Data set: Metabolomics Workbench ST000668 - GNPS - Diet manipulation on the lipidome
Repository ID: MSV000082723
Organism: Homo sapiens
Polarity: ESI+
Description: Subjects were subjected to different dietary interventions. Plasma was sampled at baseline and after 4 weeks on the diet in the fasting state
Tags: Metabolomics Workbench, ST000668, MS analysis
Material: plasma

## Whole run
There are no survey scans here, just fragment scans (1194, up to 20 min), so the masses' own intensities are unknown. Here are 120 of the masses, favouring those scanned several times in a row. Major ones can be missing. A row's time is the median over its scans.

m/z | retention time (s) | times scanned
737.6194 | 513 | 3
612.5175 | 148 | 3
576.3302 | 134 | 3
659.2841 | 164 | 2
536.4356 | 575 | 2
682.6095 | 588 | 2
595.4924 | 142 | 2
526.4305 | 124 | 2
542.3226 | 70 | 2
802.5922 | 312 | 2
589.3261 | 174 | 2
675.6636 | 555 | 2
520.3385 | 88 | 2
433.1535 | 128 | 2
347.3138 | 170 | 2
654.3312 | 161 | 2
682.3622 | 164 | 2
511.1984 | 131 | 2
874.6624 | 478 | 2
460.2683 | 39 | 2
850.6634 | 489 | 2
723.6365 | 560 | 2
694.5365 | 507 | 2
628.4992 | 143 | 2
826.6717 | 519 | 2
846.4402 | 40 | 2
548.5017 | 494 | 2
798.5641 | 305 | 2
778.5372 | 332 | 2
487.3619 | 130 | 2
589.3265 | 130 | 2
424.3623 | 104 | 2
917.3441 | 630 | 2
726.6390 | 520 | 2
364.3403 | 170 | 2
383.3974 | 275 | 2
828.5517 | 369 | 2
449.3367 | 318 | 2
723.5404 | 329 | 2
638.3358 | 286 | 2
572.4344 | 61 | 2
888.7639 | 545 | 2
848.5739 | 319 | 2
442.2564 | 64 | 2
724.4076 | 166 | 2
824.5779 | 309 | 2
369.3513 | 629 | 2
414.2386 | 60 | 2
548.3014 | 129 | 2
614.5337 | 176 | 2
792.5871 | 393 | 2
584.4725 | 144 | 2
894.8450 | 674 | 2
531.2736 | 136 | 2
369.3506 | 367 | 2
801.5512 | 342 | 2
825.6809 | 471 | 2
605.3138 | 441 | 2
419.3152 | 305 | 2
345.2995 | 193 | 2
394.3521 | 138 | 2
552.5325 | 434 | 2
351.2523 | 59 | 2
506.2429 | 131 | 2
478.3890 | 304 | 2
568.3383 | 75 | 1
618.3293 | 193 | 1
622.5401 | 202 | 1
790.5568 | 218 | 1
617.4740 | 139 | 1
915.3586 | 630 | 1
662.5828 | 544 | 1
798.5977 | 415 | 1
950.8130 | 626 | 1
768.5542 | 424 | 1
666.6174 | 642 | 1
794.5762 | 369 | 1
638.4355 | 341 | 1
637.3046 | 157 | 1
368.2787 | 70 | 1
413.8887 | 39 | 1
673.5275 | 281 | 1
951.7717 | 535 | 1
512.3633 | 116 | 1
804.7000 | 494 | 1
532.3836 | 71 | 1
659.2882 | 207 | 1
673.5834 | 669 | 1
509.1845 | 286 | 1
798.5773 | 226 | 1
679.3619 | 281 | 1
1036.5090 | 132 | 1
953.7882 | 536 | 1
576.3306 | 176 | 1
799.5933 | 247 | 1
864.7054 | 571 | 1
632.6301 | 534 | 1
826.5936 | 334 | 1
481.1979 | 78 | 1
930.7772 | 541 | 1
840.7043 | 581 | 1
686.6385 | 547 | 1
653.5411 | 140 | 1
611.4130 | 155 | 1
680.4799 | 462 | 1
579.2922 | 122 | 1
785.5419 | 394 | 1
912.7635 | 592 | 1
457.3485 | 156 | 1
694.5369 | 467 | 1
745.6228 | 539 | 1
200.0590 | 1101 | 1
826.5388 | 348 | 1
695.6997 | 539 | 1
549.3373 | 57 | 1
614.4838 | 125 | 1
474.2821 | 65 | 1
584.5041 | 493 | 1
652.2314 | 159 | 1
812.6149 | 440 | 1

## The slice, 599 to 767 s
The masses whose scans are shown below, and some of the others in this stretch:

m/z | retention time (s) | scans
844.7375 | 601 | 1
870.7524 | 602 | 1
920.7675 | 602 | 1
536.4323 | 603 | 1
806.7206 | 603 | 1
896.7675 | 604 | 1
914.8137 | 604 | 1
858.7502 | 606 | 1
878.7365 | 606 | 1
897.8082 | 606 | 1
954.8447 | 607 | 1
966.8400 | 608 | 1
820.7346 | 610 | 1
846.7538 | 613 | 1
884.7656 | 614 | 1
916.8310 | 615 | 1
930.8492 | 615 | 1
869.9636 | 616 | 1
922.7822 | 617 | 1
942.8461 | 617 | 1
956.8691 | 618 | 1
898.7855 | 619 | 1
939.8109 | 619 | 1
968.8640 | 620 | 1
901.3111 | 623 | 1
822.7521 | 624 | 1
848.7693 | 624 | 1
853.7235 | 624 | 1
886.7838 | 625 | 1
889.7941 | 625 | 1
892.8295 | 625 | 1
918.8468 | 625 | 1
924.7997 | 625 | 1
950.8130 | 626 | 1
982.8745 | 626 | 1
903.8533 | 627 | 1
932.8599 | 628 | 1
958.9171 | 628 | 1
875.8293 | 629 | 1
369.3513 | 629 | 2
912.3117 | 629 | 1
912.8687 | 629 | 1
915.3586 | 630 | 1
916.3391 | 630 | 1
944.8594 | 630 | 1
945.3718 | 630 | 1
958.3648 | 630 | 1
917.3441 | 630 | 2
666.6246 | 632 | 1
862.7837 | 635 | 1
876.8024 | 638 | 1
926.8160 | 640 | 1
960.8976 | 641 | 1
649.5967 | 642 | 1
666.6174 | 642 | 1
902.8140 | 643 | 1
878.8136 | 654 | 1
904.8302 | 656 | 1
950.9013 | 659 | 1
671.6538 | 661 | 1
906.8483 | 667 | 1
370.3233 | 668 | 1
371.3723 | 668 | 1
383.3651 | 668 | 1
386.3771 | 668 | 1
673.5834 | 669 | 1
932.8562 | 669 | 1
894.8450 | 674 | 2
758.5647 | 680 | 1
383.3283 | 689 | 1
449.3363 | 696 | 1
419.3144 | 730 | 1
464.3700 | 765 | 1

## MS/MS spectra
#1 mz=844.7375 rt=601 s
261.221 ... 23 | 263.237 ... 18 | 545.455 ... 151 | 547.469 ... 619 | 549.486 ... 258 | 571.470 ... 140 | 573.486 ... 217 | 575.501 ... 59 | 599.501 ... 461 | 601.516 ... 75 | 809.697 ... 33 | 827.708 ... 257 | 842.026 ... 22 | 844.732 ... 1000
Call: triacylglycerol; TG 50:4; C53H94O6; [M+NH4]+.
Annotated peaks:
- 844.732 = C53H98NO6+ precursor
- 827.708 = C53H95O6+
- 809.697 = C53H93O5+
- 601.516 = C39H69O4+
- 599.501 = C39H67O4+
- 575.501 = C37H67O4+
- 573.486 = C37H65O4+
- 571.470 = C37H63O4+
- 549.486 = C35H65O4+
- 547.469 = C35H63O4+
- 545.455 = C35H61O4+

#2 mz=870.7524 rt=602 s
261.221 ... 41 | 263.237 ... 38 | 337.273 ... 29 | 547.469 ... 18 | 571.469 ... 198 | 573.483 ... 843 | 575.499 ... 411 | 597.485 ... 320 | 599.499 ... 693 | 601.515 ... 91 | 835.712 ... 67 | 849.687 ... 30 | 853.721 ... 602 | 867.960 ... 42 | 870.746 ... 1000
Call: Level 3: TG 52:5 | C55H96O6 | [M+NH4]+. Sum composition; the individual chains are not resolved.
Annotated peaks:
- 870.746 = C55H100NO6+ precursor
- 853.721 = C55H97O6+
- 835.712 = C55H95O5+
- 601.515 = C39H69O4+
- 599.499 = C39H67O4+
- 597.485 = C39H65O4+
- 575.499 = C37H67O4+
- 573.483 = C37H65O4+
- 571.469 = C37H63O4+
- 263.237 = C18H31O+
- 261.221 = C18H29O+

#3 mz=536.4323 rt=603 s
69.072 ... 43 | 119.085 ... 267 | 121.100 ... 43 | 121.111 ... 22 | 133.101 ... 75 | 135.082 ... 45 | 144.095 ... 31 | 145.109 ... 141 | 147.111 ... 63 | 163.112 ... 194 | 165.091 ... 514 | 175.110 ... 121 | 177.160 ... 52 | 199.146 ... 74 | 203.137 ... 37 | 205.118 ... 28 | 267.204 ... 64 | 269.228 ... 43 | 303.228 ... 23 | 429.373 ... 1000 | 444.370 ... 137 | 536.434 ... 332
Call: Fragments with one fitting formula: 147.111 C6H15N2O2+, 133.101 C10H13+, 119.085 C9H11+. No confident formula. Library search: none.

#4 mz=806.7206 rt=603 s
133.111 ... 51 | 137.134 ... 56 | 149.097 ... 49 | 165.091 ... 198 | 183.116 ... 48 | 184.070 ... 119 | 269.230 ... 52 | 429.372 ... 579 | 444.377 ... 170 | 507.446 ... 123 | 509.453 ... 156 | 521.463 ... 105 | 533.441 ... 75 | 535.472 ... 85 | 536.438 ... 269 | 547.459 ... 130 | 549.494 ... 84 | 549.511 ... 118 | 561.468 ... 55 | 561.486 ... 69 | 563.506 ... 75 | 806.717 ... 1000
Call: Ion formula probably C50H96NO6+. Class: Glycerolipids.
Annotated peaks:
- 806.717 = C50H96NO6+ precursor
- 563.506 = C36H67O4+
- 561.486 = C36H65O4+
- 547.459 = C34H61NO4+•
- 535.472 = C34H63O4+
- 533.441 = C33H59NO4+•
- 509.453 = C32H61O4+
- 429.372 = C29H49O2+
- 183.116 = C14H15+
- 165.091 = C10H13O2+

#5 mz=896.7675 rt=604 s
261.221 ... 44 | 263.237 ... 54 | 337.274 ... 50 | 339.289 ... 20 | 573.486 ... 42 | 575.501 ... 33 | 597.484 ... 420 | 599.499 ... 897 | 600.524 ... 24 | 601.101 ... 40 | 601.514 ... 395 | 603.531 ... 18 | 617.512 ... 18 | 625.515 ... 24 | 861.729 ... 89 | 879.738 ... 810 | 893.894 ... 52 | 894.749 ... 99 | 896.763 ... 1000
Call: Lipid: TG 54:6 (C57H98O6, [M+NH4]+). Only the total of carbons and double bonds is known.
Annotated peaks:
- 896.763 = C57H102NO6+ precursor
- 879.738 = C57H99O6+
- 861.729 = C57H97O5+
- 601.514 = C39H69O4+
- 599.499 = C39H67O4+
- 597.484 = C39H65O4+
- 573.486 = C37H65O4+
- 337.274 = C21H37O3+
- 263.237 = C18H31O+
- 261.221 = C18H29O+

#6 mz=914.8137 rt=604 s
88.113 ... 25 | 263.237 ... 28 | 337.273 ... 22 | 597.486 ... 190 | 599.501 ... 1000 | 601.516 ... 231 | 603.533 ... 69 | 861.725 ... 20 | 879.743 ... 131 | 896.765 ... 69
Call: Likely formula C58H104O6 ([M+NH4]+, ion C58H108NO6+). Class: Glycerolipids.
Annotated peaks:
- 603.533 = C39H71O4+
- 601.516 = C39H69O4+
- 599.501 = C39H67O4+

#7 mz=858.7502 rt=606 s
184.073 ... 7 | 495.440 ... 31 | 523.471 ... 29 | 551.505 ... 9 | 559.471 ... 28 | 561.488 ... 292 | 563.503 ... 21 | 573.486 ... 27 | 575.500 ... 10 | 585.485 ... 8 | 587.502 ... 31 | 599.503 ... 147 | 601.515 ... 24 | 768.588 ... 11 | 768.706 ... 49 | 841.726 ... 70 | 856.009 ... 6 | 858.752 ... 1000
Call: triacylglycerol; TG 51:4; C54H96O6; [M+NH4]+.
Annotated peaks:
- 858.752 = C54H100NO6+ precursor
- 841.726 = C54H97O6+
- 601.515 = C39H69O4+
- 599.503 = C39H67O4+
- 587.502 = C38H67O4+
- 573.486 = C37H65O4+
- 563.503 = C36H67O4+
- 561.488 = C36H65O4+
- 559.471 = C36H63O4+
- 523.471 = C33H63O4+
- 495.440 = C31H59O4+

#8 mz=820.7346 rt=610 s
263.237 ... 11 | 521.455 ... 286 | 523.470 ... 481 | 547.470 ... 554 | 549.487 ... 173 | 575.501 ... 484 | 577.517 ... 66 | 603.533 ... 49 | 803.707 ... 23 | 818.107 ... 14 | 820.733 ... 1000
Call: triacylglycerol; TG 48:2; C51H94O6; [M+NH4]+.
Annotated peaks:
- 820.733 = C51H98NO6+ precursor
- 803.707 = C51H95O6+
- 603.533 = C39H71O4+
- 577.517 = C37H69O4+
- 575.501 = C37H67O4+
- 549.487 = C35H65O4+
- 547.470 = C35H63O4+
- 523.470 = C33H63O4+
- 521.455 = C33H61O4+

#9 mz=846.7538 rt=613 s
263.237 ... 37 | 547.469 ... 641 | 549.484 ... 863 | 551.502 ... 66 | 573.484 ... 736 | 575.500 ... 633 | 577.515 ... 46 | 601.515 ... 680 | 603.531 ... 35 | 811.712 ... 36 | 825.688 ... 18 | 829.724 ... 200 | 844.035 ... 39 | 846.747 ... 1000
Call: Lipid: TG 50:3 (C53H96O6, [M+NH4]+). Only the total of carbons and double bonds is known.
Annotated peaks:
- 846.747 = C53H100NO6+ precursor
- 829.724 = C53H97O6+
- 811.712 = C53H95O5+
- 603.531 = C39H71O4+
- 601.515 = C39H69O4+
- 577.515 = C37H69O4+
- 575.500 = C37H67O4+
- 573.484 = C37H65O4+
- 551.502 = C35H67O4+
- 549.484 = C35H65O4+
- 547.469 = C35H63O4+
- 263.237 = C18H31O+

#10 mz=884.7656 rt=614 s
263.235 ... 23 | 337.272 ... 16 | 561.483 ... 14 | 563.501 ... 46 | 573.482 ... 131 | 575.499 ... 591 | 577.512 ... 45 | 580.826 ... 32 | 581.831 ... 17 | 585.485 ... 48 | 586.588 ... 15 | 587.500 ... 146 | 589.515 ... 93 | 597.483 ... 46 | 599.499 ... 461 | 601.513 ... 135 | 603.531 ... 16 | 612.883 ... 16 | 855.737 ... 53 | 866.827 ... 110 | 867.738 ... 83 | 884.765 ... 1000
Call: Lipid: TG 53:5 (C56H98O6, [M+NH4]+).
Annotated peaks:
- 884.765 = C56H102NO6+ precursor
- 867.738 = C56H99O6+
- 855.737 = C55H99O6+
- 599.499 = C39H67O4+
- 597.483 = C39H65O4+
- 589.515 = C38H69O4+
- 587.500 = C38H67O4+
- 585.485 = C38H65O4+
- 575.499 = C37H67O4+
- 573.482 = C37H65O4+
- 563.501 = C36H67O4+

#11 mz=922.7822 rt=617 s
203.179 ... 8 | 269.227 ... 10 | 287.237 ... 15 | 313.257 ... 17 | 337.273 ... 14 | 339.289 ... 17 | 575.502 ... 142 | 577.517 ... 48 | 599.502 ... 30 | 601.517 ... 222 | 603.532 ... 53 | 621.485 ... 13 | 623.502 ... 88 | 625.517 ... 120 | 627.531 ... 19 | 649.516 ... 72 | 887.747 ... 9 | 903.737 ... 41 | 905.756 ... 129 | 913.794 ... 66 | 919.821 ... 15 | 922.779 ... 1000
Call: Lipid: TG 56:7 (C59H100O6, [M+NH4]+).
Annotated peaks:
- 922.779 = C59H104NO6+ precursor
- 905.756 = C59H101O6+
- 887.747 = C59H99O5+
- 649.516 = C43H69O4+
- 627.531 = C41H71O4+
- 625.517 = C41H69O4+
- 623.502 = C41H67O4+
- 621.485 = C41H65O4+
- 603.532 = C39H71O4+
- 601.517 = C39H69O4+
- 599.502 = C39H67O4+
- 577.517 = C37H69O4+
- 575.502 = C37H67O4+
- 339.289 = C21H39O3+
- 337.273 = C21H37O3+
- 287.237 = C20H31O+
- 269.227 = C20H29+

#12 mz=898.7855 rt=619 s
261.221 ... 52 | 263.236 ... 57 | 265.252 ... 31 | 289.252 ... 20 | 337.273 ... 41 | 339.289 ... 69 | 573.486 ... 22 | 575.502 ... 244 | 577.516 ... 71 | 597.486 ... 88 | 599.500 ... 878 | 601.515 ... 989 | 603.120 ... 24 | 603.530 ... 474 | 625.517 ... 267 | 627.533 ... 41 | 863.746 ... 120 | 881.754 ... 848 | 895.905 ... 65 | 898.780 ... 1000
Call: Lipid: TG 54:5 (C57H100O6, [M+NH4]+).
Annotated peaks:
- 898.780 = C57H104NO6+ precursor
- 881.754 = C57H101O6+
- 863.746 = C57H99O5+
- 627.533 = C41H71O4+
- 625.517 = C41H69O4+
- 603.530 = C39H71O4+
- 601.515 = C39H69O4+
- 599.500 = C39H67O4+
- 597.486 = C39H65O4+
- 577.516 = C37H69O4+
- 575.502 = C37H67O4+
- 339.289 = C21H39O3+
- 337.273 = C21H37O3+
- 263.236 = C18H31O+
- 261.221 = C18H29O+

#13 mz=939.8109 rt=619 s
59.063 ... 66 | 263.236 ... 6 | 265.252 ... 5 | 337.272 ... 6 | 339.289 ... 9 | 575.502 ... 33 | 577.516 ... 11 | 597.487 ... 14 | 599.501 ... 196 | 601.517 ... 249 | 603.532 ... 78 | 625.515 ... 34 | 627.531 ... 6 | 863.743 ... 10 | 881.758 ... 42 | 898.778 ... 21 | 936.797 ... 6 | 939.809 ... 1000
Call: The ion is C59H107N2O6+. This ion alone may not settle the call.
Annotated peaks:
- 939.809 = C59H107N2O6+ precursor
- 898.778 = C57H104NO6+
- 881.758 = C57H101O6+
- 597.487 = C39H65O4+

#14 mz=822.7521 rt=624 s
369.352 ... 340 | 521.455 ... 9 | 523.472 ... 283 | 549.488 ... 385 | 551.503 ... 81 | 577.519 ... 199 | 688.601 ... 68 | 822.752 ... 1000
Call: triacylglycerol; TG 48:1; C51H96O6; [M+NH4]+. Only the total of carbons and double bonds is known.
Annotated peaks:
- 822.752 = C51H100NO6+ precursor
- 577.519 = C37H69O4+
- 551.503 = C35H67O4+
- 549.488 = C35H65O4+
- 523.472 = C33H63O4+
- 369.352 = C27H45+

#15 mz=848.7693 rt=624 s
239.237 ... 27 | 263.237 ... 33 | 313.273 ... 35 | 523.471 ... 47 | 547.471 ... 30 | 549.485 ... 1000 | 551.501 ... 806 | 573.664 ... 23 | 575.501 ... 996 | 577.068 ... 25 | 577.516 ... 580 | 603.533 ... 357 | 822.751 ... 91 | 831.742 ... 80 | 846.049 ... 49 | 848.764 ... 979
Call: triacylglycerol; TG 50:2; C53H98O6; [M+NH4]+. Only the total of carbons and double bonds is known.
Annotated peaks:
- 848.764 = C53H102NO6+ precursor
- 831.742 = C53H99O6+
- 822.751 = C51H100NO6+
- 603.533 = C39H71O4+
- 577.516 = C37H69O4+
- 575.501 = C37H67O4+
- 551.501 = C35H67O4+
- 549.485 = C35H65O4+
- 523.471 = C33H63O4+

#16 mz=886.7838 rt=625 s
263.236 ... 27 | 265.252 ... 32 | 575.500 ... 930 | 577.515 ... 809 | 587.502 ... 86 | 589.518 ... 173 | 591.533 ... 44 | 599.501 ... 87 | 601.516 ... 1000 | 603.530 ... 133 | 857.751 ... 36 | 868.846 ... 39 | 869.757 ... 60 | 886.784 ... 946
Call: [M+NH4]+ of TG 53:4, C56H100O6 (rule-based lipid annotation).
Annotated peaks:
- 886.784 = C56H104NO6+ precursor
- 869.757 = C56H101O6+
- 603.530 = C39H71O4+
- 601.516 = C39H69O4+
- 599.501 = C39H67O4+
- 591.533 = C38H71O4+
- 589.518 = C38H69O4+
- 587.502 = C38H67O4+
- 577.515 = C37H69O4+
- 575.500 = C37H67O4+

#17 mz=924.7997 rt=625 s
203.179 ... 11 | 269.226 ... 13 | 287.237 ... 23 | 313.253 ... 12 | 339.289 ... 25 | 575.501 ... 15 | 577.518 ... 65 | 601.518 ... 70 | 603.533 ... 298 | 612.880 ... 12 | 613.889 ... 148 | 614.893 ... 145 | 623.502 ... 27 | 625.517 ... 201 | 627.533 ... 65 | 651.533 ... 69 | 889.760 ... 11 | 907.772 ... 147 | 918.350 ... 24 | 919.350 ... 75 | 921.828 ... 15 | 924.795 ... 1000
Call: triacylglycerol; TG 56:6; C59H102O6; [M+NH4]+.
Annotated peaks:
- 924.795 = C59H106NO6+ precursor
- 907.772 = C59H103O6+
- 651.533 = C43H71O4+
- 627.533 = C41H71O4+
- 625.517 = C41H69O4+
- 623.502 = C41H67O4+
- 603.533 = C39H71O4+
- 601.518 = C39H69O4+
- 577.518 = C37H69O4+
- 575.501 = C37H67O4+
- 339.289 = C21H39O3+
- 313.253 = C22H33O+
- 287.237 = C20H31O+
- 269.226 = C20H29+

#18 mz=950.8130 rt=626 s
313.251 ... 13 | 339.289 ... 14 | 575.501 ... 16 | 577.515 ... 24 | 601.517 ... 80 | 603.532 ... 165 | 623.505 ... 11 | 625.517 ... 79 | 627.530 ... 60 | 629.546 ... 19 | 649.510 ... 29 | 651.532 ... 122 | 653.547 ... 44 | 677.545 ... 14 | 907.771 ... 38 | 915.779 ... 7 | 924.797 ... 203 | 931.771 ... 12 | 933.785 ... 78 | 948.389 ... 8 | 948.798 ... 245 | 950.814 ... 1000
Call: The ion is C61H108NO6+. Class: Glycerolipids.
Annotated peaks:
- 950.814 = C61H108NO6+ precursor
- 933.785 = C61H105O6+
- 924.797 = C59H106NO6+
- 907.771 = C59H103O6+
- 677.545 = C45H73O4+
- 653.547 = C43H73O4+
- 651.532 = C43H71O4+
- 629.546 = C41H73O4+
- 627.530 = C41H71O4+
- 625.517 = C41H69O4+
- 623.505 = C41H67O4+
- 603.532 = C39H71O4+
- 601.517 = C39H69O4+
- 577.515 = C37H69O4+
- 575.501 = C37H67O4+
- 339.289 = C21H39O3+
- 313.251 = C22H33O+

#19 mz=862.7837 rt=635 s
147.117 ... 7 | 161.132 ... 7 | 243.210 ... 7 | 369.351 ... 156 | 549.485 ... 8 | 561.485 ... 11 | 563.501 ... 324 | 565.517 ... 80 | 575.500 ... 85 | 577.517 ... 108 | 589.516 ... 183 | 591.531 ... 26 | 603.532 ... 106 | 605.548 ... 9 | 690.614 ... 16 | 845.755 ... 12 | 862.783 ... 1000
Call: triacylglycerol; TG 51:2; C54H100O6; [M+NH4]+.
Annotated peaks:
- 862.783 = C54H104NO6+ precursor
- 603.532 = C39H71O4+
- 591.531 = C38H71O4+
- 589.516 = C38H69O4+
- 577.517 = C37H69O4+
- 575.500 = C37H67O4+
- 565.517 = C36H69O4+
- 563.501 = C36H67O4+
- 369.351 = C27H45+

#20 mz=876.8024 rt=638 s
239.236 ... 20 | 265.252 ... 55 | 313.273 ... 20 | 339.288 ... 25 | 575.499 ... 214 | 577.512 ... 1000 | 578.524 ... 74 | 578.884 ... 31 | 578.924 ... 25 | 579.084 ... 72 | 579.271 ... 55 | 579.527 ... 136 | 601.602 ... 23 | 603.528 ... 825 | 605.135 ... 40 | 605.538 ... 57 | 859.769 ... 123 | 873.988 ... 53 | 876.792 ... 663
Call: [M+NH4]+ of TG 52:2, C55H102O6 (rule-based lipid annotation). Sum composition; the individual chains are not resolved.
Annotated peaks:
- 876.792 = C55H106NO6+ precursor
- 859.769 = C55H103O6+
- 575.499 = C37H67O4+
- 265.252 = C18H33O+

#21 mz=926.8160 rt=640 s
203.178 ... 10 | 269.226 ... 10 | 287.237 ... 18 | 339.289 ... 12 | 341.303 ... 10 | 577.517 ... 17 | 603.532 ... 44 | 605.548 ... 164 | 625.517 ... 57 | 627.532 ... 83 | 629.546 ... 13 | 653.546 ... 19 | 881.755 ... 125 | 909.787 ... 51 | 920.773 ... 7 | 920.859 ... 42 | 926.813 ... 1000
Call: [M+NH4]+ of TG 56:5, C59H104O6 (rule-based lipid annotation). Only the total of carbons and double bonds is known.
Annotated peaks:
- 926.813 = C59H108NO6+ precursor
- 909.787 = C59H105O6+
- 881.755 = C57H101O6+
- 653.546 = C43H73O4+
- 629.546 = C41H73O4+
- 627.532 = C41H71O4+
- 625.517 = C41H69O4+
- 605.548 = C39H73O4+
- 603.532 = C39H71O4+
- 577.517 = C37H69O4+
- 341.303 = C21H41O3+
- 339.289 = C21H39O3+
- 287.237 = C20H31O+
- 269.226 = C20H29+
- 203.178 = C15H23+

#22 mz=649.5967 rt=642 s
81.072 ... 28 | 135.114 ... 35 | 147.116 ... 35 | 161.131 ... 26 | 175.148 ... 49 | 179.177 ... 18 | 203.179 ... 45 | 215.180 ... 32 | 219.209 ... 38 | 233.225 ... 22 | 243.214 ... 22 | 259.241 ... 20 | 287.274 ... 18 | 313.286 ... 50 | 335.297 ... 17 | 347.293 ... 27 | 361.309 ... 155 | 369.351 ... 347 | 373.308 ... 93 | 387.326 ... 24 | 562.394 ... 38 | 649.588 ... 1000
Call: A weak lead: CE 18:2, C45H76O2, [M+H]+.
Annotated peaks:
- 649.588 = C45H77O2+ precursor
- 387.326 = C26H43O2+
- 373.308 = C25H41O2+
- 369.351 = C27H45+
- 361.309 = C24H41O2+
- 347.293 = C23H39O2+
- 287.274 = C21H35+
- 259.241 = C19H31+
- 233.225 = C17H29+
- 219.209 = C16H27+
- 215.180 = C16H23+
- 203.179 = C15H23+
- 175.148 = C13H19+
- 161.131 = C12H17+
- 147.116 = C11H15+

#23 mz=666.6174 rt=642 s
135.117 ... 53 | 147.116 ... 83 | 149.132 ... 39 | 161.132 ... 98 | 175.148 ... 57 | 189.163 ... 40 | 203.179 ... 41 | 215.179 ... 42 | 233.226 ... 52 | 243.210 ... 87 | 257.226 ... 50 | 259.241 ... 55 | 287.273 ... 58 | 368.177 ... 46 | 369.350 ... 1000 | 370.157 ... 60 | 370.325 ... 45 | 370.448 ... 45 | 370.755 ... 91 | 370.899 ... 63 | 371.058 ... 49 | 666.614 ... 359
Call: Lipid: CE 18:2 (C45H76O2, [M+NH4]+).
Annotated peaks:
- 666.614 = C45H80NO2+ precursor
- 369.350 = C27H45+
- 287.273 = C21H35+
- 259.241 = C19H31+
- 257.226 = C19H29+
- 243.210 = C18H27+
- 233.226 = C17H29+
- 215.179 = C16H23+
- 203.179 = C15H23+
- 189.163 = C14H21+
- 175.148 = C13H19+
- 161.132 = C12H17+
- 147.116 = C11H15+
- 135.117 = C10H15+

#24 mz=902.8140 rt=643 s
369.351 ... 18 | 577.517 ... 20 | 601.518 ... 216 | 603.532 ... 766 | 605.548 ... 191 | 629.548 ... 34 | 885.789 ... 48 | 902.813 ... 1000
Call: triacylglycerol; TG 54:3; C57H104O6; [M+NH4]+.
Annotated peaks:
- 902.813 = C57H108NO6+ precursor
- 885.789 = C57H105O6+
- 629.548 = C41H73O4+
- 605.548 = C39H73O4+
- 603.532 = C39H71O4+
- 601.518 = C39H69O4+

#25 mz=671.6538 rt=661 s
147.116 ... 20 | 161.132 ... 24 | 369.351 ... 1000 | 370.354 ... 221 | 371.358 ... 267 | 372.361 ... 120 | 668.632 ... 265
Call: Candidate ion formulas, none certain: C42H87O5+, score 0.51. The first would be C42H86O5 as [M+H]+. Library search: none.

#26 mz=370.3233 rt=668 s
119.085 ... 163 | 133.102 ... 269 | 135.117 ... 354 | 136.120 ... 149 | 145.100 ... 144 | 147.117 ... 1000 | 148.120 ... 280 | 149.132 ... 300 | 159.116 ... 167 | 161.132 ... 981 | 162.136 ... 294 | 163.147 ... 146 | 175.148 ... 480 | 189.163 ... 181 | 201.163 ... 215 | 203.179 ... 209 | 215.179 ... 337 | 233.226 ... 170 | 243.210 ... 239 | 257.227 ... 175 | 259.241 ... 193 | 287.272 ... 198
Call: Fragments with one fitting formula: 161.132 C12H17+, 159.116 C12H15+, 149.132 C11H17+, 147.117 C11H15+, 135.117 C10H15+, 133.102 C10H13+, 119.085 C9H11+. No confident formula. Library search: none.

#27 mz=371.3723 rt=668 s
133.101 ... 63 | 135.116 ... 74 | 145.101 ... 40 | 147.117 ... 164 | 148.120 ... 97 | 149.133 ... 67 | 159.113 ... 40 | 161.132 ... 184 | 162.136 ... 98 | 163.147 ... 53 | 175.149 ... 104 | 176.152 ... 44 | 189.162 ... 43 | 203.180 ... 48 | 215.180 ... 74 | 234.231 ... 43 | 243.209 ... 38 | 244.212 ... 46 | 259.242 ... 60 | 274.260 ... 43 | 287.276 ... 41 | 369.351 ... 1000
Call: Fragments with one fitting formula: 161.132 C12H17+, 149.133 C11H17+, 147.117 C11H15+, 135.116 C10H15+, 133.101 C10H13+. No confident formula. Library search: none.

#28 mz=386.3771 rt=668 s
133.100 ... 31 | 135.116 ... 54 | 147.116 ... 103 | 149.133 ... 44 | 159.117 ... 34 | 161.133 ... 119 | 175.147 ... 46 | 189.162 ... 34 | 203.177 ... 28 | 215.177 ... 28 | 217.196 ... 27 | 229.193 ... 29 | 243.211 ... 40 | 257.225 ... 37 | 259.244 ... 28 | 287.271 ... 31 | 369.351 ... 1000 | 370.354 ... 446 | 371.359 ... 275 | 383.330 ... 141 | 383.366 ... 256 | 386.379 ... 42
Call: The ion is C27H48N+. Class: Steroids and steroid derivatives.
Annotated peaks:
- 386.379 = C27H48N+ precursor
- 369.351 = C27H45+
- 243.211 = C18H27+
- 175.147 = C13H19+
- 161.133 = C12H17+
- 149.133 = C11H17+
- 147.116 = C11H15+
- 135.116 = C10H15+

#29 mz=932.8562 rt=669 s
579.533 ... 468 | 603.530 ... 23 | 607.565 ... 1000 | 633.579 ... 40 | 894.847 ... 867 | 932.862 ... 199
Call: Ion formula probably C59H114NO6+.
Annotated peaks:
- 932.862 = C59H114NO6+ precursor
- 894.847 = C56H112NO6+
- 633.579 = C41H77O4+
- 607.565 = C39H75O4+
- 579.533 = C37H71O4+

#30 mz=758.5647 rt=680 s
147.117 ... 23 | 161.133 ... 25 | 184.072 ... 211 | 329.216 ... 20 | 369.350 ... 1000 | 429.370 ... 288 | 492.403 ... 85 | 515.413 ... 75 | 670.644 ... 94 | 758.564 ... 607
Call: Ion formula probably C42H81NO8P+.
Annotated peaks:
- 758.564 = C42H81NO8P+ precursor
- 492.403 = C30H54NO4+
- 429.370 = C29H49O2+
- 369.350 = C27H45+
- 184.072 = C5H15NO4P+

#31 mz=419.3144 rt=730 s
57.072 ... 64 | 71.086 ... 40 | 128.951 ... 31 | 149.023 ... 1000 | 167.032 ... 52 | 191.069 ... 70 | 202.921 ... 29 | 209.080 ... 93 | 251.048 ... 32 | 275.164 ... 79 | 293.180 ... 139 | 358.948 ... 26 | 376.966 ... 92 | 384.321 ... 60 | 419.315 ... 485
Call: The ion is C26H43O4+. Class: Benzene and substituted derivatives.
Annotated peaks:
- 419.315 = C26H43O4+ precursor
- 275.164 = C17H23O3+
- 209.080 = C11H13O4+
- 191.069 = C11H11O3+
- 149.023 = C8H5O3+

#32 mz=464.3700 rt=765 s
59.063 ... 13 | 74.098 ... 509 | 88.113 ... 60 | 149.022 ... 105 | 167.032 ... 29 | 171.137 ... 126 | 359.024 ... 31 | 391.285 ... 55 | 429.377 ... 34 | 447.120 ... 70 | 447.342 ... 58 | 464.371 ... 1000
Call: Losses from the precursor: NH3 to 447.342. Fragments with one fitting formula: 88.113 C5H14N+. No confident formula. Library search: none.

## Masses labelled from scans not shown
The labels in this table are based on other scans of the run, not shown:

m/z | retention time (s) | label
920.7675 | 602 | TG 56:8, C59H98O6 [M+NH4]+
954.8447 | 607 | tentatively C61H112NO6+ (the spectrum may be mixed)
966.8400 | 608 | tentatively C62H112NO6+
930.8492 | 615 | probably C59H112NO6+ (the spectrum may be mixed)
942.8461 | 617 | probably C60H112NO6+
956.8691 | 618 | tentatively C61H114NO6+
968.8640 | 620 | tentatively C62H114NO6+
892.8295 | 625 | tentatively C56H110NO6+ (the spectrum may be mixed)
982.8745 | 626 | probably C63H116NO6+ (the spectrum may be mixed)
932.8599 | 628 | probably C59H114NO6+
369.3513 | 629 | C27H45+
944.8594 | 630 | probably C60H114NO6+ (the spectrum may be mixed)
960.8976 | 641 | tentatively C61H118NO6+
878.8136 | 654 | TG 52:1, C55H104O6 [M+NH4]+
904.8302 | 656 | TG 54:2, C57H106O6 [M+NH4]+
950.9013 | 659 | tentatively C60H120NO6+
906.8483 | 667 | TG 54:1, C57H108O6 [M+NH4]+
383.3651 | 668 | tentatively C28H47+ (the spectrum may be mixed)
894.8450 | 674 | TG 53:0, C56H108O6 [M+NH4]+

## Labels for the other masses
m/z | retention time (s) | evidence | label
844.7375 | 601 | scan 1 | TG 50:4, C53H94O6 [M+NH4]+
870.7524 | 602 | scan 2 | TG 52:5, C55H96O6 [M+NH4]+
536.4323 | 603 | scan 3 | not assigned
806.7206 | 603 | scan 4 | tentatively C50H96NO6+
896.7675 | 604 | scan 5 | TG 54:6, C57H98O6 [M+NH4]+
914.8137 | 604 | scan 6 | probably C58H104O6 [M+NH4]+
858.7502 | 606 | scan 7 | TG 51:4, C54H96O6 [M+NH4]+
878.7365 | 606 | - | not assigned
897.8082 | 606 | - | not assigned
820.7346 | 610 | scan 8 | TG 48:2, C51H94O6 [M+NH4]+
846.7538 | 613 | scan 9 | TG 50:3, C53H96O6 [M+NH4]+
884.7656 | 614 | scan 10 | TG 53:5, C56H98O6 [M+NH4]+
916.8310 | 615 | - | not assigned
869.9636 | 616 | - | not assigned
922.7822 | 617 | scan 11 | TG 56:7, C59H100O6 [M+NH4]+
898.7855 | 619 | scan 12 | TG 54:5, C57H100O6 [M+NH4]+
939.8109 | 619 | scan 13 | probably C59H107N2O6+
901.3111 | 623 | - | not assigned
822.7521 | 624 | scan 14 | TG 48:1, C51H96O6 [M+NH4]+
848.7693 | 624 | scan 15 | TG 50:2, C53H98O6 [M+NH4]+
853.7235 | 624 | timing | probably [M+Na]+ of the molecule that gives 848.7693 (TG 50:2)
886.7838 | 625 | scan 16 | TG 53:4, C56H100O6 [M+NH4]+
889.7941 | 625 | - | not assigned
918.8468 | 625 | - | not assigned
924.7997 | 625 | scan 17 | TG 56:6, C59H102O6 [M+NH4]+
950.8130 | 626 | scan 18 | C61H108NO6+
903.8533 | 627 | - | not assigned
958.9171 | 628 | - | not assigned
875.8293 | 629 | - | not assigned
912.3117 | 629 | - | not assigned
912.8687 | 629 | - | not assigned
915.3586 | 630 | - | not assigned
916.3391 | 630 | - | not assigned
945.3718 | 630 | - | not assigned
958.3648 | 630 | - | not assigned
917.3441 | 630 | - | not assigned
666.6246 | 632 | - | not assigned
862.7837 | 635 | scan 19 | TG 51:2, C54H100O6 [M+NH4]+
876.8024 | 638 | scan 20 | TG 52:2, C55H102O6 [M+NH4]+
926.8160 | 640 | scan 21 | TG 56:5, C59H104O6 [M+NH4]+
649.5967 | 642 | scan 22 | tentatively CE 18:2, C45H76O2 [M+H]+
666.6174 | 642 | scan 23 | CE 18:2, C45H76O2 [M+NH4]+
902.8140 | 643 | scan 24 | TG 54:3, C57H104O6 [M+NH4]+
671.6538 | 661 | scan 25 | not assigned
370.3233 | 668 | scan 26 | not assigned
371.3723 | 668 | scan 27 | not assigned
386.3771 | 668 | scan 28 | C27H48N+
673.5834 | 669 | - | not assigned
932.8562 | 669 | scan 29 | tentatively C59H114NO6+
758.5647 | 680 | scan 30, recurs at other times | tentatively C42H81NO8P+ (perhaps background, or a peak's tail)
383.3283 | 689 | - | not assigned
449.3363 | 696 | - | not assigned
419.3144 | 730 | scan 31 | C26H43O4+
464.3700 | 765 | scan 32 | not assigned

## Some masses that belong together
- At 624 s, 2 masses probably come from one molecule, TG 50:2 (C53H98O6): 848.7693 [M+NH4]+ and 853.7235 [M+Na]+.